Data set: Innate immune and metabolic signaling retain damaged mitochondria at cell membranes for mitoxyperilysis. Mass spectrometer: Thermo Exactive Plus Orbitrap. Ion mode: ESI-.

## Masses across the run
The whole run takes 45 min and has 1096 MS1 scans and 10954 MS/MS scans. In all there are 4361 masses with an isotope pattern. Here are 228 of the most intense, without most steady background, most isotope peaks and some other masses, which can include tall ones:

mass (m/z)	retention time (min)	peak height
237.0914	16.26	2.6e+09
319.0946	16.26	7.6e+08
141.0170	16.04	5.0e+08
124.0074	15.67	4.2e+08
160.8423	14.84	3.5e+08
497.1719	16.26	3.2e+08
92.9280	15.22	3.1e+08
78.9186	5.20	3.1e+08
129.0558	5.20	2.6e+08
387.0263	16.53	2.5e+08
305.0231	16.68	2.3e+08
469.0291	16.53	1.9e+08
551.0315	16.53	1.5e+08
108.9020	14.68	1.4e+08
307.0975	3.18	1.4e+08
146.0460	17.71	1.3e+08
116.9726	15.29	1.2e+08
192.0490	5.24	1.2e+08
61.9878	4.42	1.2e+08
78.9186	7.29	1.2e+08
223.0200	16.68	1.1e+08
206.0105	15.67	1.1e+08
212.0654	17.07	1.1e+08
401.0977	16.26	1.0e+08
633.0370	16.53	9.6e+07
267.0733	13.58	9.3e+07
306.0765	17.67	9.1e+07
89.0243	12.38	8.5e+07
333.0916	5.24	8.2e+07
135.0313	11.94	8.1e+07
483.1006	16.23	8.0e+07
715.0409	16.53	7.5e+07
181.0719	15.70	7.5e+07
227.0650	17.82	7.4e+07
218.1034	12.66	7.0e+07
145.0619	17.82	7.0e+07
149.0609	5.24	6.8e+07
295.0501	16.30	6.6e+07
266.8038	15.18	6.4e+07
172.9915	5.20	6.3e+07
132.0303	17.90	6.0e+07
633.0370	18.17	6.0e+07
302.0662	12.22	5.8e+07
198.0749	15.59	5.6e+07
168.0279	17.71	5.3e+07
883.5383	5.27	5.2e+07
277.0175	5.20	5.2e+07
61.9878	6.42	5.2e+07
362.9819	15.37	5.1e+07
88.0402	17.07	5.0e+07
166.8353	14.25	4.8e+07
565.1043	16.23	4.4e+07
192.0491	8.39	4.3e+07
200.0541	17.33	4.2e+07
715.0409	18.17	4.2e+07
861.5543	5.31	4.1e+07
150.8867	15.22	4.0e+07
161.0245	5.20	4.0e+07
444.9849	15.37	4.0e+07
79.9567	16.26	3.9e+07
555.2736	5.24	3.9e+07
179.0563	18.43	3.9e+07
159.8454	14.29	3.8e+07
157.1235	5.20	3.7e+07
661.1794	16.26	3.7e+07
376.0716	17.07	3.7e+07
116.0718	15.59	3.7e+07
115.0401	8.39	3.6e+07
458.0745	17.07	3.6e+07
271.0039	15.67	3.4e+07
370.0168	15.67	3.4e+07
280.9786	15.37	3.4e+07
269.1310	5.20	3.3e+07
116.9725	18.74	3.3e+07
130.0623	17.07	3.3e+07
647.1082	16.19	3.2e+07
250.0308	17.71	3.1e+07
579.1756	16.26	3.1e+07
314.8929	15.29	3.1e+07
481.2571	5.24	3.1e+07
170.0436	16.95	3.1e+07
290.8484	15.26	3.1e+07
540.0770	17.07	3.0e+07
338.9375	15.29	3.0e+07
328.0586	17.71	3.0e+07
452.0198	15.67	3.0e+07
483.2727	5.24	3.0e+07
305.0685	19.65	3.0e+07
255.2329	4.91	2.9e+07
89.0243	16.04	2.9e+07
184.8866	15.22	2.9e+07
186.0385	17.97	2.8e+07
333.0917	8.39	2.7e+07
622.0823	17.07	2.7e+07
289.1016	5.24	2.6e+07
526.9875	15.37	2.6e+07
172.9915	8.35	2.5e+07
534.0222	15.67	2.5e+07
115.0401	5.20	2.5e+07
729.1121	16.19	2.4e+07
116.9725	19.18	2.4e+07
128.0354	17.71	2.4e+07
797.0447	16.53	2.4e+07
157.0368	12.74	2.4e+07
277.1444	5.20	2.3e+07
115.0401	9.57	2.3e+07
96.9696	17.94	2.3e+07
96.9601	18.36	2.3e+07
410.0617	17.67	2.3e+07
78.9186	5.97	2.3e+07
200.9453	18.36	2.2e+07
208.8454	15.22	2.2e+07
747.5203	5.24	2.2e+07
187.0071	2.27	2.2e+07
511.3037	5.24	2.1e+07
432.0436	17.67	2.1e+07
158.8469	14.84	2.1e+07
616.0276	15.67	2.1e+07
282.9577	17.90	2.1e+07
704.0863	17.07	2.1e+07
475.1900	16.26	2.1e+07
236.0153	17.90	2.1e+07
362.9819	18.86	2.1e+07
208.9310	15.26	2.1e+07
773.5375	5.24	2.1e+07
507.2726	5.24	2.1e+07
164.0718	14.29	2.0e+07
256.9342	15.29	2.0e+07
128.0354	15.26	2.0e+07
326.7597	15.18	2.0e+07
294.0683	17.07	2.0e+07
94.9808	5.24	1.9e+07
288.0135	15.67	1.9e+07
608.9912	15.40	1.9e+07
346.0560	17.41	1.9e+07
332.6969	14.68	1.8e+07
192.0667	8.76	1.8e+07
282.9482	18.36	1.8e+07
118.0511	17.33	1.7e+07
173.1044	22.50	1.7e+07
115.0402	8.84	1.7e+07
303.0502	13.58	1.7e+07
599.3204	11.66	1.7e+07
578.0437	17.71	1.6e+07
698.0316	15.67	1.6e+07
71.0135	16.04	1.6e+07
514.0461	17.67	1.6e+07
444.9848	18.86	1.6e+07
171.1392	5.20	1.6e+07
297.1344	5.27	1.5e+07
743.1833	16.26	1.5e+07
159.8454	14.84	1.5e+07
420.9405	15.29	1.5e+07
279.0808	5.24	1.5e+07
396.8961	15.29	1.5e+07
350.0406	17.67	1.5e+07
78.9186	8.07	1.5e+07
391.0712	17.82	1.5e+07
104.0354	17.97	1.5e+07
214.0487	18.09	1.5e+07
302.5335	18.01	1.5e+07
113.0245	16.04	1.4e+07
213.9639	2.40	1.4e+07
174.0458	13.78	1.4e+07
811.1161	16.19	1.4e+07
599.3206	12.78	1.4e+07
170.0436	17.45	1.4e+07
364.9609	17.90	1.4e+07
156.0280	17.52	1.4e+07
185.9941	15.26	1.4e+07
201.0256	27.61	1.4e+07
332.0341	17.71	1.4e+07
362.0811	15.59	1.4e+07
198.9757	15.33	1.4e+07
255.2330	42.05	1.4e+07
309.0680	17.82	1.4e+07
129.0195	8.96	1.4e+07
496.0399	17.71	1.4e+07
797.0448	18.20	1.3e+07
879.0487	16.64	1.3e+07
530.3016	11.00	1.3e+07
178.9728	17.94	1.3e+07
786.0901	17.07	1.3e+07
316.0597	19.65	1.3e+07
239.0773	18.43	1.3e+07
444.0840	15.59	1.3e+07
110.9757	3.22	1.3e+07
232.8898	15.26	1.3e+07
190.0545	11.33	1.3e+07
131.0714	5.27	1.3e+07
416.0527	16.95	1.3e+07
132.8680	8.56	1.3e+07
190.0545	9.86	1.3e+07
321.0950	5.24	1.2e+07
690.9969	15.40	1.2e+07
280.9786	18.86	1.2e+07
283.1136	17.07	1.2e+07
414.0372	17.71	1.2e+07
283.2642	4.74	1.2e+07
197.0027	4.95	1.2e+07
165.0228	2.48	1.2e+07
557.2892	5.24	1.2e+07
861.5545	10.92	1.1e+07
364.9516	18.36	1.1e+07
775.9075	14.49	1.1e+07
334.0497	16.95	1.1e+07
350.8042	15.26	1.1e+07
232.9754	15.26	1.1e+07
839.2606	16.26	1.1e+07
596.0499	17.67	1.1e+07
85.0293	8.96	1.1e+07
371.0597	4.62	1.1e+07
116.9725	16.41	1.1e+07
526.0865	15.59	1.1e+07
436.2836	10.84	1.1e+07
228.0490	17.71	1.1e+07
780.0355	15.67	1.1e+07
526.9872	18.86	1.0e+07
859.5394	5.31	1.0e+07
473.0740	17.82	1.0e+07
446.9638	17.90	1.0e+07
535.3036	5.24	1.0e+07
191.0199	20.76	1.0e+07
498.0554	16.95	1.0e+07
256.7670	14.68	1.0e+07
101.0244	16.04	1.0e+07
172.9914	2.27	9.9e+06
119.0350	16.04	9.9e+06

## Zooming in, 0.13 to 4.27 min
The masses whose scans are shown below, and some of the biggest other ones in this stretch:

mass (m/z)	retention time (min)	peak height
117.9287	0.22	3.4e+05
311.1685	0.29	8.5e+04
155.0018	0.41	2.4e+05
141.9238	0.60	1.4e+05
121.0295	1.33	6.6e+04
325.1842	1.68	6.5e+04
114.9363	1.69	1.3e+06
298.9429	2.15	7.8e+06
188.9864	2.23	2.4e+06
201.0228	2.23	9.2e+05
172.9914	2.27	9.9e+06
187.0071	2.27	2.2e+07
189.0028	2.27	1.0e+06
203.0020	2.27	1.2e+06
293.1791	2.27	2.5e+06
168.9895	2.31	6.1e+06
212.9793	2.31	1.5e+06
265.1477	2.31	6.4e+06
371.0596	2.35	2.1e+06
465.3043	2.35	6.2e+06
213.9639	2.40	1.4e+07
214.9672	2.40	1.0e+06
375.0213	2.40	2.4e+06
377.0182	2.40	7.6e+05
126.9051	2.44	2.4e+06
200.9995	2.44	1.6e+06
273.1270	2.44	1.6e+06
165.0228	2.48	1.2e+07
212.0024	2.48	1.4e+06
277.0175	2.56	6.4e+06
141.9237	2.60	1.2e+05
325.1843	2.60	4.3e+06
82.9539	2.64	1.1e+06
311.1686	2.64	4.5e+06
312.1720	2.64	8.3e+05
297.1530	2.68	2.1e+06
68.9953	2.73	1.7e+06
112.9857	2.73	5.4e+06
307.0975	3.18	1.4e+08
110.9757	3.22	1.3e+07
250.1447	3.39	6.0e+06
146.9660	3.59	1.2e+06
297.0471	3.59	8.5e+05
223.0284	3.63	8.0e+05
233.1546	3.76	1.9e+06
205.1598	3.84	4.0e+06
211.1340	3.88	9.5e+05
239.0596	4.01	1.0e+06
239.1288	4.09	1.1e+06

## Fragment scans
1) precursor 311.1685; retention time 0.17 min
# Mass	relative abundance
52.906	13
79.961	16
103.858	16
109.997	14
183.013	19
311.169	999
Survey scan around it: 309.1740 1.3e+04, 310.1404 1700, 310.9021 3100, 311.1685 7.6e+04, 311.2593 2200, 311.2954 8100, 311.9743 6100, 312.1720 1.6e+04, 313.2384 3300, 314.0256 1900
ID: [M-H]- of C17H28O3S; a weak lead is C11-LAS, CCCCCCC(CCCC)c1ccc(S(=O)(=O)O)cc1 or something close to it.

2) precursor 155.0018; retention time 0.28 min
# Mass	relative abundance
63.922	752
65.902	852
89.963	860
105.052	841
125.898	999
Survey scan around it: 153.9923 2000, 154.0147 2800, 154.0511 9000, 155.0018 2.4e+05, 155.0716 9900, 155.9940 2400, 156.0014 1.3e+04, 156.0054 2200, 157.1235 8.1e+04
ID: Likely inorganic or metal-containing ion.

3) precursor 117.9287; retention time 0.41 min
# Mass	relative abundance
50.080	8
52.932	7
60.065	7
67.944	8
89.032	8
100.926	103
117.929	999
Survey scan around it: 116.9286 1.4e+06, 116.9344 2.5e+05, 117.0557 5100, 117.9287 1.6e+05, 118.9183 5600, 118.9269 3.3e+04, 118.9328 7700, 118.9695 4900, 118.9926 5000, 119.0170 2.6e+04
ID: Likely inorganic or metal-containing ion.

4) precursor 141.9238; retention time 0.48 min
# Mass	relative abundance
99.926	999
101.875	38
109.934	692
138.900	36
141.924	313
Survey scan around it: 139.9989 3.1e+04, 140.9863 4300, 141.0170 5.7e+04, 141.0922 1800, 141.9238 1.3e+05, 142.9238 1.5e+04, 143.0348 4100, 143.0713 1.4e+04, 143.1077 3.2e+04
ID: Likely inorganic or metal-containing ion.

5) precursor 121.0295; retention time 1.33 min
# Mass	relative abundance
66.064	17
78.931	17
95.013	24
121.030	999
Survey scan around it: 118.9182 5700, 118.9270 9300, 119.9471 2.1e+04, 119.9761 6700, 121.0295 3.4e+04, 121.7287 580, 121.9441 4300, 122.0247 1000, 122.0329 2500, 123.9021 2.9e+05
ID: Likely formula C7H6O2 ([M-H]-, ion C7H5O2-).

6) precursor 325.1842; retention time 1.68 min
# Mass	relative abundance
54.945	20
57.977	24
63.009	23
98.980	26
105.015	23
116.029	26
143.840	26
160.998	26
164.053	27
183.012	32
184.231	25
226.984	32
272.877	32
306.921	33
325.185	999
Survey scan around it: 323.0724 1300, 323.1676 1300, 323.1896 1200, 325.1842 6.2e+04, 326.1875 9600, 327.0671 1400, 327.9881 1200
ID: Ion formula probably C18H29O3S-. This scan alone may not settle the call.

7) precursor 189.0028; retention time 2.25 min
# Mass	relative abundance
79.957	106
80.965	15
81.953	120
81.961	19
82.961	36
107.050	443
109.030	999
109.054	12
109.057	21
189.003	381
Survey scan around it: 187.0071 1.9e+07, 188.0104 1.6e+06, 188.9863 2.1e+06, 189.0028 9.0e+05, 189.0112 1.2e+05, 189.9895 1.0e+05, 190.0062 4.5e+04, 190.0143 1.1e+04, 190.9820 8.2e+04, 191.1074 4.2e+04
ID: Likely formula C7H7FO3S ([M-H]-, ion C7H6FO3S-). The spectrum may be mixed.
Peak assignments: 109.030 = C6H5O2- (CHFOS lost); 189.003 = C7H6FO3S- (precursor)
Structure candidates for C7H7FO3S [M-H]-, most likely first: 1-fluorosulfonyloxy-2-methylbenzene, Cc1ccccc1OS(=O)(=O)F, p=9%; 1-fluorosulfonyloxy-4-methylbenzene, Cc1ccc(OS(=O)(=O)F)cc1, p=5%; 1-fluorosulfonyloxy-3-methylbenzene, Cc1cccc(OS(=O)(=O)F)c1, p=4%; something else, p=82%

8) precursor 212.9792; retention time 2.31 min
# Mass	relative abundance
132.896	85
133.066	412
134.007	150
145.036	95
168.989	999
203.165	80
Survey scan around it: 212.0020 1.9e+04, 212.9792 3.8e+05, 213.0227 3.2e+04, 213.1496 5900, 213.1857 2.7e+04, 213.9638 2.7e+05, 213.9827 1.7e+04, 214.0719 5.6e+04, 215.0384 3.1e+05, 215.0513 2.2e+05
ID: Tentatively PFBA, O=C(O)C(F)(F)C(F)(F)C(F)(F)F (C4HF7O2, [M-H]-). Likely class: Alkyl halides.
Peak assignments: 168.989 = C3F7- (CO2 lost)
Structure candidates for C4HF7O2 [M-H]-, most likely first: PFBA, O=C(O)C(F)(F)C(F)(F)C(F)(F)F, p=64%; 2,3,3,3-tetrafluoro-2-(trifluoromethyl)propanoic acid, O=C(O)C(F)(C(F)(F)F)C(F)(F)F, p=9%; something else, p=27%

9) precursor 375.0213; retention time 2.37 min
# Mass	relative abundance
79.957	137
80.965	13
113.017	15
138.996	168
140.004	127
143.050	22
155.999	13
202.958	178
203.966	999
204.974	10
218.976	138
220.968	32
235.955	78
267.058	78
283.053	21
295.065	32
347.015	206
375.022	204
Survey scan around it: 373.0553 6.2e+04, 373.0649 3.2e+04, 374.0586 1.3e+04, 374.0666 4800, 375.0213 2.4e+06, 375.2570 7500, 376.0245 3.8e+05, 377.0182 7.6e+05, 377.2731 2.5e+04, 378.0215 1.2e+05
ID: Likely formula C17H13ClN2O4S ([M-H]-, ion C17H12ClN2O4S-).
Peak assignments: 138.996 = C7H4ClO-; 140.004 = C7H5ClO-•; 202.958 = C7H4ClO3S-; 203.966 = C7H5ClO3S-•; 375.022 = C17H12ClN2O4S- (precursor)
Structure candidates for C17H13ClN2O4S [M-H]-, most likely first: Cc1cc(N=Nc2c(O)ccc3ccccc23)c(S(=O)(=O)O)cc1Cl, p=28%; Cc1cc(S(=O)(=O)O)c(N=Nc2c(O)ccc3ccccc23)cc1Cl, p=13%; Cc1c(Cl)cc(S(=O)(=O)O)cc1N=Nc1ccc(O)c2ccccc12, p=4%; Cc1c(Cl)cc(S(=O)(=O)O)cc1N=Nc1c(O)ccc2ccccc12, p=4%; something else, p=51%

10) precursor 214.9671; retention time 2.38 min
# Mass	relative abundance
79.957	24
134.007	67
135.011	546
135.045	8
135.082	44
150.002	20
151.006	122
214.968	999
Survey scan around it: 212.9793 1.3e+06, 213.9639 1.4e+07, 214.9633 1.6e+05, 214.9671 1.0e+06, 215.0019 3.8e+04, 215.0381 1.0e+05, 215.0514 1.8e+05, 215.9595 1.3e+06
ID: Composition C7H4NO3S2-; not identified further. What was isolated is the M+1 isotope of that ion.

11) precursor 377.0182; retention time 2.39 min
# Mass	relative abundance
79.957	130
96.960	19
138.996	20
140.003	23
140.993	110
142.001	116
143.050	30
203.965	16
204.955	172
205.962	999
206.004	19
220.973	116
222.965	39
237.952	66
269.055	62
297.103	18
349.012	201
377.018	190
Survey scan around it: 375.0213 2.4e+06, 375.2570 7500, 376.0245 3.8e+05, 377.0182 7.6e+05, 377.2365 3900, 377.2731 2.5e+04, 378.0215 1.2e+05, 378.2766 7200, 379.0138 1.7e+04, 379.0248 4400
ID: Ion formula probably C17H12ClN2O4S-. What was isolated is the M+2 isotope of that ion.

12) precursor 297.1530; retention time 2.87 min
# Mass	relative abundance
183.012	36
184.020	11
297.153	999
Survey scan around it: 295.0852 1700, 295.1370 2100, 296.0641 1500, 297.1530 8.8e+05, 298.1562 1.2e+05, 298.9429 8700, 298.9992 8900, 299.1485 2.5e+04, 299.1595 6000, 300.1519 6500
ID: Likely formula C16H26O3S ([M-H]-, ion C16H25O3S-). Likely class: Benzene and substituted derivatives.
Peak assignments: 183.012 = C8H7O3S-; 184.020 = C8H8O3S-•; 297.153 = C16H25O3S- (precursor)
Structure candidates for C16H26O3S [M-H]-, most likely first: 4-decan-2-ylbenzenesulfonic acid, CCCCCCCCC(C)c1ccc(S(=O)(=O)O)cc1, p=18%; 4-decan-3-ylbenzenesulfonic acid, CCCCCCCC(CC)c1ccc(S(=O)(=O)O)cc1, p=7%; C10-LAS, CCCCCCC(CCC)c1ccc(S(=O)(=O)O)cc1, p=5%; 4-decan-5-ylbenzenesulfonic acid, CCCCCC(CCCC)c1ccc(S(=O)(=O)O)cc1, p=3%; something else, p=67%

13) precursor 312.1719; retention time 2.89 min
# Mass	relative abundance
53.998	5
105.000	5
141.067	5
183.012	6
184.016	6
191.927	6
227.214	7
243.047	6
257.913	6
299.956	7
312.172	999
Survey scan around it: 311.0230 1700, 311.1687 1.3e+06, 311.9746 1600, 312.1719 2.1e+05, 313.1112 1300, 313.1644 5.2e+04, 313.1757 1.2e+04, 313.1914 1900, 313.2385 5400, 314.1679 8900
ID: Composition C17H27O3S-; not identified further. What was isolated is the M+1 isotope of that ion.

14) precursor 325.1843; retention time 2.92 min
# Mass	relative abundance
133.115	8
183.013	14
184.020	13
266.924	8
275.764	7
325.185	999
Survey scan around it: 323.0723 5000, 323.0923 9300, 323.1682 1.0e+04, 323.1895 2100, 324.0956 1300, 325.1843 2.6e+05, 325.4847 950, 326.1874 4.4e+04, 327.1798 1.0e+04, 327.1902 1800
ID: [M-H]- of C18H30O3S; a weak lead is Dodecylbenzenesulfonic acid, CCCCCCCCCCCCc1ccc(S(=O)(=O)O)cc1 or something close to it.
Peak assignments: 183.013 = C8H7O3S-; 184.020 = C8H8O3S-•; 325.185 = C18H29O3S- (precursor)
Structure candidates for C18H30O3S [M-H]-, most likely first: Dodecylbenzenesulfonic acid, CCCCCCCCCCCCc1ccc(S(=O)(=O)O)cc1, p=47%; something else, p=53%

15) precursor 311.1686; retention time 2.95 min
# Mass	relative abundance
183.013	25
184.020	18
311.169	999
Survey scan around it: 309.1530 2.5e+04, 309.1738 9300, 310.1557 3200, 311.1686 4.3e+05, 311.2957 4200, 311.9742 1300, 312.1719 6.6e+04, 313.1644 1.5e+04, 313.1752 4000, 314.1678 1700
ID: Likely formula C17H28O3S ([M-H]-, ion C17H27O3S-). Likely class: Benzene and substituted derivatives.
Peak assignments: 183.013 = C8H7O3S-; 184.020 = C8H8O3S-•; 311.169 = C17H27O3S- (precursor)
Structure candidates for C17H28O3S [M-H]-, most likely first: 4-undecan-2-ylbenzenesulfonic acid, CCCCCCCCCC(C)c1ccc(S(=O)(=O)O)cc1, p=19%; something else, p=81%

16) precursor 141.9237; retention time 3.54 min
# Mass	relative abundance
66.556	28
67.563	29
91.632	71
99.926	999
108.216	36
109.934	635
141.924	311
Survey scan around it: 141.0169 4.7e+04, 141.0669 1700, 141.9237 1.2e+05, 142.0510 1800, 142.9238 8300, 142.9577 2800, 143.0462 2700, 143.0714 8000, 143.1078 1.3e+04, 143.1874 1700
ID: Likely inorganic or metal-containing ion. This scan alone may not settle the call.

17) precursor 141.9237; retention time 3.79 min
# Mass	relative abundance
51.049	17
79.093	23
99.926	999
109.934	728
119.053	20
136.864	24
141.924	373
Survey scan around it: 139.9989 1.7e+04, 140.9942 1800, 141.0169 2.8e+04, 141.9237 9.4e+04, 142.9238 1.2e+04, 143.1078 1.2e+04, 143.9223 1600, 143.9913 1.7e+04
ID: Likely inorganic or metal-containing ion.

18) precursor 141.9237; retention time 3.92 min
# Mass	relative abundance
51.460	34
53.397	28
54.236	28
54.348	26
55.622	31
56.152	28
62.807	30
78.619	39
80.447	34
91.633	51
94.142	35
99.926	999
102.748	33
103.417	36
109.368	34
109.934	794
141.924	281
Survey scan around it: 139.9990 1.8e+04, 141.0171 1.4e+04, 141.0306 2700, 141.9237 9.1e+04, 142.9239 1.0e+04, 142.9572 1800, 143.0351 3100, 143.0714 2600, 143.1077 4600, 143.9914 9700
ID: Likely inorganic or metal-containing ion. This scan alone may not settle the call.

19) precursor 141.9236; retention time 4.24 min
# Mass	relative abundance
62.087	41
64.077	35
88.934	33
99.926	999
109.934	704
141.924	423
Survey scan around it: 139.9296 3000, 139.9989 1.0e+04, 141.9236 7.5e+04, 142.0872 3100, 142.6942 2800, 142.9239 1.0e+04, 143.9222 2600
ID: Likely inorganic or metal-containing ion.

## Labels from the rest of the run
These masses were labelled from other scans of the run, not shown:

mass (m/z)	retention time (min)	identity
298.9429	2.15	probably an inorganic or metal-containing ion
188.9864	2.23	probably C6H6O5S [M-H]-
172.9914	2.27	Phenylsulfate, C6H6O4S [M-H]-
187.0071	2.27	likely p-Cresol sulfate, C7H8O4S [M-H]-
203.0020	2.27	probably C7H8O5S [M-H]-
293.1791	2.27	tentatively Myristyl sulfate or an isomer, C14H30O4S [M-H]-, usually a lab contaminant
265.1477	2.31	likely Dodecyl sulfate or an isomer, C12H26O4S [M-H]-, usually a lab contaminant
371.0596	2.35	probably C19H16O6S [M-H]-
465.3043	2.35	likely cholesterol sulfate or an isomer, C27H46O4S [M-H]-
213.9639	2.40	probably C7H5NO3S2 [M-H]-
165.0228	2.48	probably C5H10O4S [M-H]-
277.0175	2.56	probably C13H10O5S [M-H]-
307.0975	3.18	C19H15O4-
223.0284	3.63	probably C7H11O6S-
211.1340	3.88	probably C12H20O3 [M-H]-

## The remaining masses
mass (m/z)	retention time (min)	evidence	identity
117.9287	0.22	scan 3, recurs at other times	probably an inorganic or metal-containing ion (perhaps background, or a peak's tail)
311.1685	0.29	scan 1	tentatively C11-LAS or an isomer, C17H28O3S [M-H]-, usually a lab contaminant
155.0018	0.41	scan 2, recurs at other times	probably an inorganic or metal-containing ion (perhaps background, or a peak's tail)
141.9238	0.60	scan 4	probably an inorganic or metal-containing ion
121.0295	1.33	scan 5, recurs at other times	probably C7H6O2 [M-H]- (perhaps background, or a peak's tail)
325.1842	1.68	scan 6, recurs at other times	tentatively C18H29O3S- (perhaps background, or a peak's tail)
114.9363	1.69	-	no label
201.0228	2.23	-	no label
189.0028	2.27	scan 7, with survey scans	probably an isotope peak of 187.0071, and not the ion that its scan alone suggests
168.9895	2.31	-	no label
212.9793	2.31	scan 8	tentatively PFBA, C4HF7O2 [M-H]-, usually a lab contaminant
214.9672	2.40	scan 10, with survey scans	probably an isotope peak of 213.9639
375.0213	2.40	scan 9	probably C17H13ClN2O4S [M-H]-
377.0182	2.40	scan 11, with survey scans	probably an isotope peak of 375.0213
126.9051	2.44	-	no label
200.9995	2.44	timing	probably [M+Cl]- of the molecule that gives 165.0228 (C5H10O4S)
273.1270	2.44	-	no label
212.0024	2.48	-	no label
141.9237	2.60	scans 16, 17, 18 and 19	probably an inorganic or metal-containing ion
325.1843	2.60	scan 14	tentatively Dodecylbenzenesulfonic acid or an isomer, C18H30O3S [M-H]-, usually a lab contaminant
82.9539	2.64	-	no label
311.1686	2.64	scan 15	probably C17H28O3S [M-H]-
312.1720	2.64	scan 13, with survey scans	probably an isotope peak of 311.1686
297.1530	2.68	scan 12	probably C16H26O3S [M-H]-
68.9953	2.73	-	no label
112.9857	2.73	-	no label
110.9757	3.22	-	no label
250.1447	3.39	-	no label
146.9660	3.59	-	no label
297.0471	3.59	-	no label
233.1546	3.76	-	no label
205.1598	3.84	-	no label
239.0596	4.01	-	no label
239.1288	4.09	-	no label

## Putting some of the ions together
- At 2.48 min, 2 masses probably come from one molecule, C5H10O4S: 165.0228 [M-H]- and 200.9995 [M+Cl]-.